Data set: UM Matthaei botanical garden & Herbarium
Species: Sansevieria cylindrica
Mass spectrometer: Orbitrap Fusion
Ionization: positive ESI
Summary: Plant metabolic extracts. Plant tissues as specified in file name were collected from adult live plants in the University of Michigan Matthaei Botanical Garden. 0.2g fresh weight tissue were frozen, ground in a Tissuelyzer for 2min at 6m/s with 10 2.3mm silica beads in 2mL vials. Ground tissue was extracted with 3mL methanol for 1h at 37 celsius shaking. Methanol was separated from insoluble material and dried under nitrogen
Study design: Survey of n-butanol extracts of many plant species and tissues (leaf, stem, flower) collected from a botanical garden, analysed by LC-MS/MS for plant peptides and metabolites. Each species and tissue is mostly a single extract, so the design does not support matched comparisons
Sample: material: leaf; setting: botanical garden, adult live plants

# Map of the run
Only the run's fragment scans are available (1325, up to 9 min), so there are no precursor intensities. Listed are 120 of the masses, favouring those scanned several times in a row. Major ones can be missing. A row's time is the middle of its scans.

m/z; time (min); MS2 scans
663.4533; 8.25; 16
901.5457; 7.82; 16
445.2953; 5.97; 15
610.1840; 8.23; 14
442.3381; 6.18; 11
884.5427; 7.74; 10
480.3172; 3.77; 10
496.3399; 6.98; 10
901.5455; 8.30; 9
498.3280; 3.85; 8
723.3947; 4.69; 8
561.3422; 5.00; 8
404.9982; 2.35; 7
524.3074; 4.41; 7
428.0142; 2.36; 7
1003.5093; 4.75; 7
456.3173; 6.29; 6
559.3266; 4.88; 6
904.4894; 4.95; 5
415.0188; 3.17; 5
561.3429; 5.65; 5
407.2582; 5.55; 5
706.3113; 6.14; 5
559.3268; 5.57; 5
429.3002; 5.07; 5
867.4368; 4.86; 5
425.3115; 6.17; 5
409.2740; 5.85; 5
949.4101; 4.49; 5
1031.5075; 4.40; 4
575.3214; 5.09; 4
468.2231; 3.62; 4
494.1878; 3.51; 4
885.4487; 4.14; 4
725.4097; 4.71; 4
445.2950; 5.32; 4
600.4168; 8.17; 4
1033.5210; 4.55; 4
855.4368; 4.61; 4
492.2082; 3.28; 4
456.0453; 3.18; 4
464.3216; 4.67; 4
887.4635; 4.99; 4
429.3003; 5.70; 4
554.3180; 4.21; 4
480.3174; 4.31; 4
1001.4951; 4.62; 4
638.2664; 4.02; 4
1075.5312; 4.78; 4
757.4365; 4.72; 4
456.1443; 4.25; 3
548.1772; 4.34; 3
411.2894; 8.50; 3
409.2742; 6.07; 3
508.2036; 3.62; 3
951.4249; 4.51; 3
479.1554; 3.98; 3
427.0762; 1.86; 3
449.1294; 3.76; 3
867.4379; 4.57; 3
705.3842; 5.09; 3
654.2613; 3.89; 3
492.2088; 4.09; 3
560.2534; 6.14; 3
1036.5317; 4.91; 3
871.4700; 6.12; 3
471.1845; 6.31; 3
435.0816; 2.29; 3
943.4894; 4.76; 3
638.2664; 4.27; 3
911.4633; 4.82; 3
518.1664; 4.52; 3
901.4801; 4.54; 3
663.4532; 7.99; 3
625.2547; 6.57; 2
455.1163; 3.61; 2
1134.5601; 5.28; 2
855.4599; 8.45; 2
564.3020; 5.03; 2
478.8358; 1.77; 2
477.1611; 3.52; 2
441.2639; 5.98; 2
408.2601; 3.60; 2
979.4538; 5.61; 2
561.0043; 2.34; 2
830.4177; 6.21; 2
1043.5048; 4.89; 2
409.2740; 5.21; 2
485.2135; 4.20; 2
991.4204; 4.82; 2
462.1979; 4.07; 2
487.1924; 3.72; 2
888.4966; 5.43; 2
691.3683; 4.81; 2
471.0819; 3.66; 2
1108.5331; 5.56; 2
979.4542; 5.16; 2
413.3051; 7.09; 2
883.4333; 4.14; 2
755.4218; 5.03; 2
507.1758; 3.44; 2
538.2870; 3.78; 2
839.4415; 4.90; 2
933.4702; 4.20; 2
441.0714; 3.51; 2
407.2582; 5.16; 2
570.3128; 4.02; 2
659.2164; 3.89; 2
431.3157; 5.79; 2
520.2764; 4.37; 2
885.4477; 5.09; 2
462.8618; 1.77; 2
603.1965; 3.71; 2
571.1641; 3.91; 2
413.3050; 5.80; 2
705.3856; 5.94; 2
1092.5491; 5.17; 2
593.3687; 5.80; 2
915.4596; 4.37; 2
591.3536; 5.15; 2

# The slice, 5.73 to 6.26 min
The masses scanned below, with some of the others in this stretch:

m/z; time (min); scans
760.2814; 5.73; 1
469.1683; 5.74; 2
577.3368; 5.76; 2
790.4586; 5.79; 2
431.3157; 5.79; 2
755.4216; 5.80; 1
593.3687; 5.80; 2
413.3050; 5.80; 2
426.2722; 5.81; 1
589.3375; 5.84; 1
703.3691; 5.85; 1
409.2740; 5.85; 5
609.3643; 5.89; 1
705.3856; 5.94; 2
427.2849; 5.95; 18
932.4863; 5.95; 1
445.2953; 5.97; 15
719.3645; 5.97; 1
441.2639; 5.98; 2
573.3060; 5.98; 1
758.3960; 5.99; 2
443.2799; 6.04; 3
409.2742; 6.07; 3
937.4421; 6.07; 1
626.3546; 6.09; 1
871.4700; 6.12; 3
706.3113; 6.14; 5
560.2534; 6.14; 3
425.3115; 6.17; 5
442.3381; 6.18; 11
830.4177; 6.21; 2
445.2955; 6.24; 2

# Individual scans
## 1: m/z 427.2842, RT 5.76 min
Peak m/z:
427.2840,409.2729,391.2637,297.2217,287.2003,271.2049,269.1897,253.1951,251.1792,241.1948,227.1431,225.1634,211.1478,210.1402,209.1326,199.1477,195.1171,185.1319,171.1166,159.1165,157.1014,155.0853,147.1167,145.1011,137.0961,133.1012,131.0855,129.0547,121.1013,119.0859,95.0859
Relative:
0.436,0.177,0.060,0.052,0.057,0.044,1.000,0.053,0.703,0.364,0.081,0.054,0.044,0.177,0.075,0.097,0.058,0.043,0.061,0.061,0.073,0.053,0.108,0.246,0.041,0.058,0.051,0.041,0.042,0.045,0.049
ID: Ion formula C27H39O4+; adduct and structure open.
Peaks:
427.2840 = C27H39O4+ precursor
409.2729 = C27H37O3+ (H2O lost)
391.2637 = C27H35O2+ (2 H2O lost)
297.2217 = C21H29O+
287.2003 = C19H27O2+
271.2049 = C19H27O+
269.1897 = C19H25O+
253.1951 = C19H25+
251.1792 = C19H23+
241.1948 = C18H25+
227.1431 = C16H19O+
225.1634 = C17H21+
211.1478 = C16H19+
210.1402 = C16H18+•
209.1326 = C16H17+
199.1477 = C15H19+
195.1171 = C15H15+
185.1319 = C14H17+
171.1166 = C13H15+
159.1165 = C12H15+
157.1014 = C12H13+
155.0853 = C12H11+
147.1167 = C11H15+
145.1011 = C11H13+
137.0961 = C9H13O+
133.1012 = C10H13+
131.0855 = C10H11+
129.0547 = C6H9O3+
121.1013 = C9H13+
119.0859 = C9H11+
95.0859 = C7H11+

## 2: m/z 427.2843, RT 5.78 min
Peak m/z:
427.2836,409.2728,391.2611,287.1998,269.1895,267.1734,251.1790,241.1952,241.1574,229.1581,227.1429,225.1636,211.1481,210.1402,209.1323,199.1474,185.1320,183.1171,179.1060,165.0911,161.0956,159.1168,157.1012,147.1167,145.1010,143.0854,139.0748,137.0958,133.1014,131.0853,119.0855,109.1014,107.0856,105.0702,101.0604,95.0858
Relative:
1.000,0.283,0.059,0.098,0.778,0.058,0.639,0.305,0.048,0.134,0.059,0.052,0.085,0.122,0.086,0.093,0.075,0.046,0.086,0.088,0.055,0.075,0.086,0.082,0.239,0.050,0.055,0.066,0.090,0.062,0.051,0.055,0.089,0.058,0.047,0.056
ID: Ion formula C27H39O4+; adduct and structure open.
Peaks:
427.2836 = C27H39O4+ precursor
409.2728 = C27H37O3+ (H2O lost)
287.1998 = C19H27O2+
269.1895 = C19H25O+
267.1734 = C19H23O+
251.1790 = C19H23+
241.1952 = C18H25+
229.1581 = C16H21O+
227.1429 = C16H19O+
225.1636 = C17H21+
211.1481 = C16H19+
210.1402 = C16H18+•
209.1323 = C16H17+
199.1474 = C15H19+
185.1320 = C14H17+
183.1171 = C14H15+
179.1060 = C11H15O2+
165.0911 = C10H13O2+
161.0956 = C11H13O+
159.1168 = C12H15+
157.1012 = C12H13+
147.1167 = C11H15+
145.1010 = C11H13+
143.0854 = C11H11+
139.0748 = C8H11O2+
137.0958 = C9H13O+
133.1014 = C10H13+
131.0853 = C10H11+
119.0855 = C9H11+
109.1014 = C8H13+
107.0856 = C8H11+
105.0702 = C8H9+
101.0604 = C5H9O2+
95.0858 = C7H11+

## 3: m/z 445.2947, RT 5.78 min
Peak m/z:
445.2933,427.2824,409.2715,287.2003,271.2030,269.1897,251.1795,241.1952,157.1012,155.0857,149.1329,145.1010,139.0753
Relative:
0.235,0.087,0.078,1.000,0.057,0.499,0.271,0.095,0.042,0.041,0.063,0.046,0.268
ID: Ion formula C27H41O5+; adduct and structure open.
Peaks:
445.2933 = C27H41O5+ precursor
427.2824 = C27H39O4+ (H2O lost)
287.2003 = C19H27O2+
269.1897 = C19H25O+
251.1795 = C19H23+
241.1952 = C18H25+
157.1012 = C12H13+
155.0857 = C12H11+
149.1329 = C11H17+
145.1010 = C11H13+
139.0753 = C8H11O2+

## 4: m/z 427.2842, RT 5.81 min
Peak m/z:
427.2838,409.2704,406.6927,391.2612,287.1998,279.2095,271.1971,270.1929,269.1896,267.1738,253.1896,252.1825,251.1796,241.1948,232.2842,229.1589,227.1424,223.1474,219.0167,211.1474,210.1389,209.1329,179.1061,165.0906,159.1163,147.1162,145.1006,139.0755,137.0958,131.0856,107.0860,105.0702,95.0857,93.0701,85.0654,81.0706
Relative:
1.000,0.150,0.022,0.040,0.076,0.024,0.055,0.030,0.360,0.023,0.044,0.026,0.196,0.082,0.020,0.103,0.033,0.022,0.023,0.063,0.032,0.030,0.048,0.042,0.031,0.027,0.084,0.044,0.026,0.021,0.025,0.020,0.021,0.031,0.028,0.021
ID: Ion formula C27H39O4+; adduct and structure open.
Peaks:
427.2838 = C27H39O4+ precursor
287.1998 = C19H27O2+
279.2095 = C21H27+
269.1896 = C19H25O+
267.1738 = C19H23O+
251.1796 = C19H23+
241.1948 = C18H25+
229.1589 = C16H21O+
227.1424 = C16H19O+
223.1474 = C17H19+
211.1474 = C16H19+
209.1329 = C16H17+
179.1061 = C11H15O2+
165.0906 = C10H13O2+
159.1163 = C12H15+
147.1162 = C11H15+
145.1006 = C11H13+
139.0755 = C8H11O2+
137.0958 = C9H13O+
131.0856 = C10H11+
107.0860 = C8H11+
105.0702 = C8H9+
95.0857 = C7H11+
93.0701 = C7H9+
85.0654 = C5H9O+
81.0706 = C6H9+

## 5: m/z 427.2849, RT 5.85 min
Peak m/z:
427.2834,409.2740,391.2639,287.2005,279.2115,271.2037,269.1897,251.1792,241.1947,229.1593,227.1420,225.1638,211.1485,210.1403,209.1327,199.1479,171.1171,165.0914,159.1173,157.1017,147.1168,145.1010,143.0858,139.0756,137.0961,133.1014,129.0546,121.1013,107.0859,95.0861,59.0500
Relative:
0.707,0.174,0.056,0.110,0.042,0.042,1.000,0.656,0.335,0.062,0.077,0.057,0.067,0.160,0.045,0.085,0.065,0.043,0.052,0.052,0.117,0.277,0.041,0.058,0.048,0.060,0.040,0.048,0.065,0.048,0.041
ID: Ion formula C27H39O4+; adduct and structure open.
Peaks:
427.2834 = C27H39O4+ precursor
409.2740 = C27H37O3+ (H2O lost)
391.2639 = C27H35O2+ (2 H2O lost)
287.2005 = C19H27O2+
279.2115 = C21H27+
269.1897 = C19H25O+
251.1792 = C19H23+
241.1947 = C18H25+
229.1593 = C16H21O+
225.1638 = C17H21+
211.1485 = C16H19+
210.1403 = C16H18+•
209.1327 = C16H17+
199.1479 = C15H19+
171.1171 = C13H15+
165.0914 = C10H13O2+
159.1173 = C12H15+
157.1017 = C12H13+
147.1168 = C11H15+
145.1010 = C11H13+
143.0858 = C11H11+
139.0756 = C8H11O2+
137.0961 = C9H13O+
133.1014 = C10H13+
129.0546 = C6H9O3+
121.1013 = C9H13+
107.0859 = C8H11+
95.0861 = C7H11+
59.0500 = C3H7O+

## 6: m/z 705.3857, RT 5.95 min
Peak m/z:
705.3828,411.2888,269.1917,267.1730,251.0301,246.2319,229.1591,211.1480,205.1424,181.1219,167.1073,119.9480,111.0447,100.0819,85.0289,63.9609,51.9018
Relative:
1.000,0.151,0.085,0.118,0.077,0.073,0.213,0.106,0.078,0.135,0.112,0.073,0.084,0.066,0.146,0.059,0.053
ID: Tentative composition C38H57O12+. A better scan would help confirm this.
Peaks:
705.3828 = C38H57O12+ precursor
411.2888 = C27H39O3+
229.1591 = C16H21O+
211.1480 = C16H19+
181.1219 = C11H17O2+
167.1073 = C10H15O2+
111.0447 = C6H7O2+
85.0289 = C4H5O2+

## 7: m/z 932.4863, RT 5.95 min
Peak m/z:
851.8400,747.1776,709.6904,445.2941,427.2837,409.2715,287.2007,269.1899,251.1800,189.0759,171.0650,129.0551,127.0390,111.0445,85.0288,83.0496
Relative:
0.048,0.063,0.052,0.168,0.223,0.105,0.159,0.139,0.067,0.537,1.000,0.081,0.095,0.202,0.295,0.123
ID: Tentative composition C45H74NO19+.
Chance of each structure for C45H70O19 [M+NH4]+:
0.11 CC(=O)OC1C(O)C(OC2CCC3(CO)C(CCC4C3CCC3(C)C(C5=CC(=O)OC5)CCC43O)C2)OC(C)C1OC1OC(COC2OC(CO)CCCC(O)C2O)C(O)C(O)C1O
0.89 not listed
Peaks:
445.2941 = C27H41O5+
427.2837 = C27H39O4+
287.2007 = C19H27O2+
269.1899 = C19H25O+
251.1800 = C19H23+
189.0759 = C8H13O5+
171.0650 = C8H11O4+
129.0551 = C6H9O3+
127.0390 = C6H7O3+
111.0445 = C6H7O2+
85.0288 = C4H5O2+
83.0496 = C5H7O+

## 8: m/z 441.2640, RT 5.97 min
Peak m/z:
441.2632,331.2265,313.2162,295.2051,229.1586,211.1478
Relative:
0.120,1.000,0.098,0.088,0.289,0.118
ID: Tentative composition C27H37O5+.
Peaks:
441.2632 = C27H37O5+ precursor
331.2265 = C21H31O3+
313.2162 = C21H29O2+
295.2051 = C21H27O+
229.1586 = C16H21O+
211.1478 = C16H19+

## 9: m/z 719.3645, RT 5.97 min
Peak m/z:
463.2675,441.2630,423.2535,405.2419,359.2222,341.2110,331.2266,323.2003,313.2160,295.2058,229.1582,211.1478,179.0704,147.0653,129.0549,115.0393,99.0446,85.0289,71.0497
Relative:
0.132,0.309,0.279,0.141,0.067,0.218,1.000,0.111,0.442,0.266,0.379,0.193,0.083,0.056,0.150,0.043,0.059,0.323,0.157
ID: Tentative composition C36H56NaO13+. A better scan would help confirm this.
Peaks:
423.2535 = C27H35O4+
405.2419 = C25H34NaO3+
359.2222 = C22H31O4+
341.2110 = C22H29O3+
331.2266 = C21H31O3+
323.2003 = C22H27O2+
313.2160 = C21H29O2+
295.2058 = C21H27O+
229.1582 = C16H21O+
211.1478 = C16H19+
179.0704 = C10H11O3+
147.0653 = C6H11O4+
129.0549 = C6H9O3+
115.0393 = C5H7O3+
99.0446 = C5H7O2+
85.0289 = C4H5O2+
71.0497 = C4H7O+

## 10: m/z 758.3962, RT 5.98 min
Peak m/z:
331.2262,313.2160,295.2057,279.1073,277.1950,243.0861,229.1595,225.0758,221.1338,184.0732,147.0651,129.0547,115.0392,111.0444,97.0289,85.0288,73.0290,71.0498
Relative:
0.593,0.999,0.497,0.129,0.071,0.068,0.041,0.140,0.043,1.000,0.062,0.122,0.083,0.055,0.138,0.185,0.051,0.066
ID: Candidate ion formulas, none certain: C37H60NO15+ 0.55. Top candidate: [M+NH4]+ of C37H56O15. Under C37H60NO15+: peaks explained: 331.2262 C21H31O3+, 313.2160 C21H29O2+, 295.2057 C21H27O+, 279.1073 C11H19O8+, 277.1950 C21H25+, 243.0861 C11H15O6+, 229.1595 C16H21O+, 225.0758 C11H13O5+, 221.1338 C17H17+, 147.0651 C6H11O4+, 129.0547 C6H9O3+, 115.0392 C5H7O3+, 111.0444 C6H7O2+, 97.0289 C5H5O2+, 85.0288 C4H5O2+, 73.0290 C3H5O2+, 71.0498 C4H7O+. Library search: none.

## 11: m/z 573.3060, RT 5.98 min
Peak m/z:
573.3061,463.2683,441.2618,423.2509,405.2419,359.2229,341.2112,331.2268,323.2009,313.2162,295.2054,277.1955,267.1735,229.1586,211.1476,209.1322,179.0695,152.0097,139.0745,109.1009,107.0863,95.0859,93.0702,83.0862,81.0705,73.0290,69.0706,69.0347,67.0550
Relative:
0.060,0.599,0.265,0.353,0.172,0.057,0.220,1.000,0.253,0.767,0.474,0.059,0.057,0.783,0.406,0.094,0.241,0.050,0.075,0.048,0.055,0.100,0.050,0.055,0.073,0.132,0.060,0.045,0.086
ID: Tentative composition C32H45O9+. Another ion of the same compound would help confirm this.
Peaks:
573.3061 = C32H45O9+ precursor
463.2683 = C26H39O7+
441.2618 = C27H37O5+
405.2419 = C27H33O3+
359.2229 = C22H31O4+
341.2112 = C22H29O3+
331.2268 = C21H31O3+
323.2009 = C22H27O2+
313.2162 = C21H29O2+
295.2054 = C21H27O+
277.1955 = C21H25+
267.1735 = C19H23O+
229.1586 = C16H21O+
211.1476 = C16H19+
209.1322 = C16H17+
179.0695 = C10H11O3+
139.0745 = C8H11O2+
109.1009 = C8H13+
107.0863 = C8H11+
95.0859 = C7H11+
93.0702 = C7H9+
83.0862 = C6H11+
81.0705 = C6H9+
73.0290 = C3H5O2+
69.0706 = C5H9+
67.0550 = C5H7+

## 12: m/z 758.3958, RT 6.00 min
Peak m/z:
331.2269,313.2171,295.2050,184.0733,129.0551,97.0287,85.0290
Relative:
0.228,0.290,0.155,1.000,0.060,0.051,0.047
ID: Candidate ion formulas, none certain: C37H60NO15+ 0.57. Top candidate: [M+NH4]+ of C37H56O15. Under C37H60NO15+: assigned ions: 331.2269 C21H31O3+, 313.2171 C21H29O2+, 295.2050 C21H27O+, 129.0551 C6H9O3+, 97.0287 C5H5O2+, 85.0290 C4H5O2+. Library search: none.

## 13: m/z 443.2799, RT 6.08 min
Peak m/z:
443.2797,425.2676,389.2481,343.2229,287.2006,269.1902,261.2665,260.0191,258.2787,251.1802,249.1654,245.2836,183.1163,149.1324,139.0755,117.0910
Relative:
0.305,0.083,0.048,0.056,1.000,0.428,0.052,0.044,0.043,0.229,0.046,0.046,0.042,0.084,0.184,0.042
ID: Ion C27H39O5+, likely [M+H]+ of C27H38O5; structure open.
Chance of each structure for C27H38O5 [M+H]+:
0.11 C=C1COC2(OC3CC4C5CC=C6CC(O)CC(O)C6(C)C5CCC4(C)C3C2C)C(=O)C1 (in silico)
0.89 not listed
Peaks:
443.2797 = C27H39O5+ precursor
425.2676 = C27H37O4+ (H2O lost)
389.2481 = C27H33O2+ (3 H2O lost)
287.2006 = C19H27O2+
269.1902 = C19H25O+
251.1802 = C19H23+
183.1163 = C14H15+
149.1324 = C11H17+
139.0755 = C8H11O2+
117.0910 = C6H13O2+

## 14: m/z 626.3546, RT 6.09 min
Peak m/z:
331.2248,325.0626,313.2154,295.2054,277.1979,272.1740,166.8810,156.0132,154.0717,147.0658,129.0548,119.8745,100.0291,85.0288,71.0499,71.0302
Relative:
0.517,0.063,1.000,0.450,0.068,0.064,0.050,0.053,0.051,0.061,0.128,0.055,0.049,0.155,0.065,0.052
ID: Tentative composition C32H52NO11+.
Chance of each structure for C32H48O11 [M+NH4]+:
0.25 CC(=O)C1=CCC2C3CC=C4CC(O)CC(OC5OC(CO)C(O)C5OC5OC(C)C(O)C(O)C5O)C4(C)C3CCC12C
0.10 CC(=O)C1=CCC2C3CC=C4CC(O)CC(OC5OCC(O)C(O)C5OC5OC(C)C(O)C(O)C5O)C4(C)C3CCC12C
0.65 not listed
Peaks:
313.2154 = C21H29O2+
295.2054 = C21H27O+
156.0132 = C2H6NO7+
154.0717 = C4H12NO5+
147.0658 = C6H11O4+
129.0548 = C6H9O3+
85.0288 = C4H5O2+
71.0499 = C4H7O+

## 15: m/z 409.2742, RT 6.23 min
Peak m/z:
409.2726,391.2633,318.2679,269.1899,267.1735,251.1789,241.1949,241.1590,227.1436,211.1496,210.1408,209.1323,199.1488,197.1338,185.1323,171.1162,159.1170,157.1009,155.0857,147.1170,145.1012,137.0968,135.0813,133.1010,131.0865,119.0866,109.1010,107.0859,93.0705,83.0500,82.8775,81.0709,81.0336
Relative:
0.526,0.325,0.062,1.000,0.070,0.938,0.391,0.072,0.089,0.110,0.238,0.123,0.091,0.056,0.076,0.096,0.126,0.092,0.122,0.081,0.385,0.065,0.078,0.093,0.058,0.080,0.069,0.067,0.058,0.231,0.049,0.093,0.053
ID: Ion formula C27H37O3+; adduct and structure open.
Peaks:
409.2726 = C27H37O3+ precursor
391.2633 = C27H35O2+ (H2O lost)
269.1899 = C19H25O+
267.1735 = C19H23O+
251.1789 = C19H23+
241.1949 = C18H25+
241.1590 = C17H21O+
227.1436 = C16H19O+
210.1408 = C16H18+•
209.1323 = C16H17+
199.1488 = C15H19+
185.1323 = C14H17+
171.1162 = C13H15+
159.1170 = C12H15+
157.1009 = C12H13+
155.0857 = C12H11+
147.1170 = C11H15+
145.1012 = C11H13+
137.0968 = C9H13O+
135.0813 = C9H11O+
133.1010 = C10H13+
131.0865 = C10H11+
119.0866 = C9H11+
109.1010 = C8H13+
107.0859 = C8H11+
93.0705 = C7H9+
83.0500 = C5H7O+
81.0709 = C6H9+
81.0336 = C5H5O+

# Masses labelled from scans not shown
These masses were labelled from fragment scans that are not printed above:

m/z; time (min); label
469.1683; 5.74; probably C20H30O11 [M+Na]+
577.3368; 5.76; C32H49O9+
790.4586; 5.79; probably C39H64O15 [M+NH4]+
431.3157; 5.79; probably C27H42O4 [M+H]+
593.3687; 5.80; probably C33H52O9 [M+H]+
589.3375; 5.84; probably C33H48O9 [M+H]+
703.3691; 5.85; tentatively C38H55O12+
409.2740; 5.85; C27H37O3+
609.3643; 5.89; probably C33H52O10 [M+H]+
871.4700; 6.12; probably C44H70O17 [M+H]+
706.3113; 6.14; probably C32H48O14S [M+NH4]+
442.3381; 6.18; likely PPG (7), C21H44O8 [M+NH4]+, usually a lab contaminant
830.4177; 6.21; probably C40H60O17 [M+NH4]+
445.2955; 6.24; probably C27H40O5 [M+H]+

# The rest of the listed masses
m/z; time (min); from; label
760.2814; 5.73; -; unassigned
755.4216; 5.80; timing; probably [M+H-H2O]+ of the molecule that gives 790.4586 (C39H64O15)
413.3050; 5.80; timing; probably [M+H-H2O]+ of the molecule that gives 431.3157 (C27H42O4)
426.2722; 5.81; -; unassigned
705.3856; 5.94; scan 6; tentatively C38H57O12+
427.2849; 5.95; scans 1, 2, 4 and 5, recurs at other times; C27H39O4+ (perhaps background, or a peak's tail)
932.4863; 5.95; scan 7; tentatively C45H74NO19+
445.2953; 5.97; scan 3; C27H41O5+
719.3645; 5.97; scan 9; tentatively C36H56NaO13+
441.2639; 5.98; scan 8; tentatively C27H37O5+
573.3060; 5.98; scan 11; tentatively C32H45O9+
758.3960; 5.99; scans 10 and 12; unassigned
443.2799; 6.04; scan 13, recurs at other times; probably C27H38O5 [M+H]+ (perhaps background, or a peak's tail)
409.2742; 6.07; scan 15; C27H37O3+
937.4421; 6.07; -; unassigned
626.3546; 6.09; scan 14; tentatively C32H52NO11+
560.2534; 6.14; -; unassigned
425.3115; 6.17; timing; probably [M+H]+ of the molecule that gives 442.3381 (likely PPG (7)), usually a lab contaminant

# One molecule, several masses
- At 5.79 min, 2 masses probably come from one molecule, C39H64O15: 790.4586 [M+NH4]+ and 755.4216 [M+H-H2O]+.
- At 5.79 min, 2 masses probably come from one molecule, C27H42O4: 431.3157 [M+H]+ and 413.3050 [M+H-H2O]+.
- At 6.18 min, 2 masses probably come from one molecule, likely PPG (7) (C21H44O8), usually a lab contaminant: 442.3381 [M+NH4]+ and 425.3115 [M+H]+.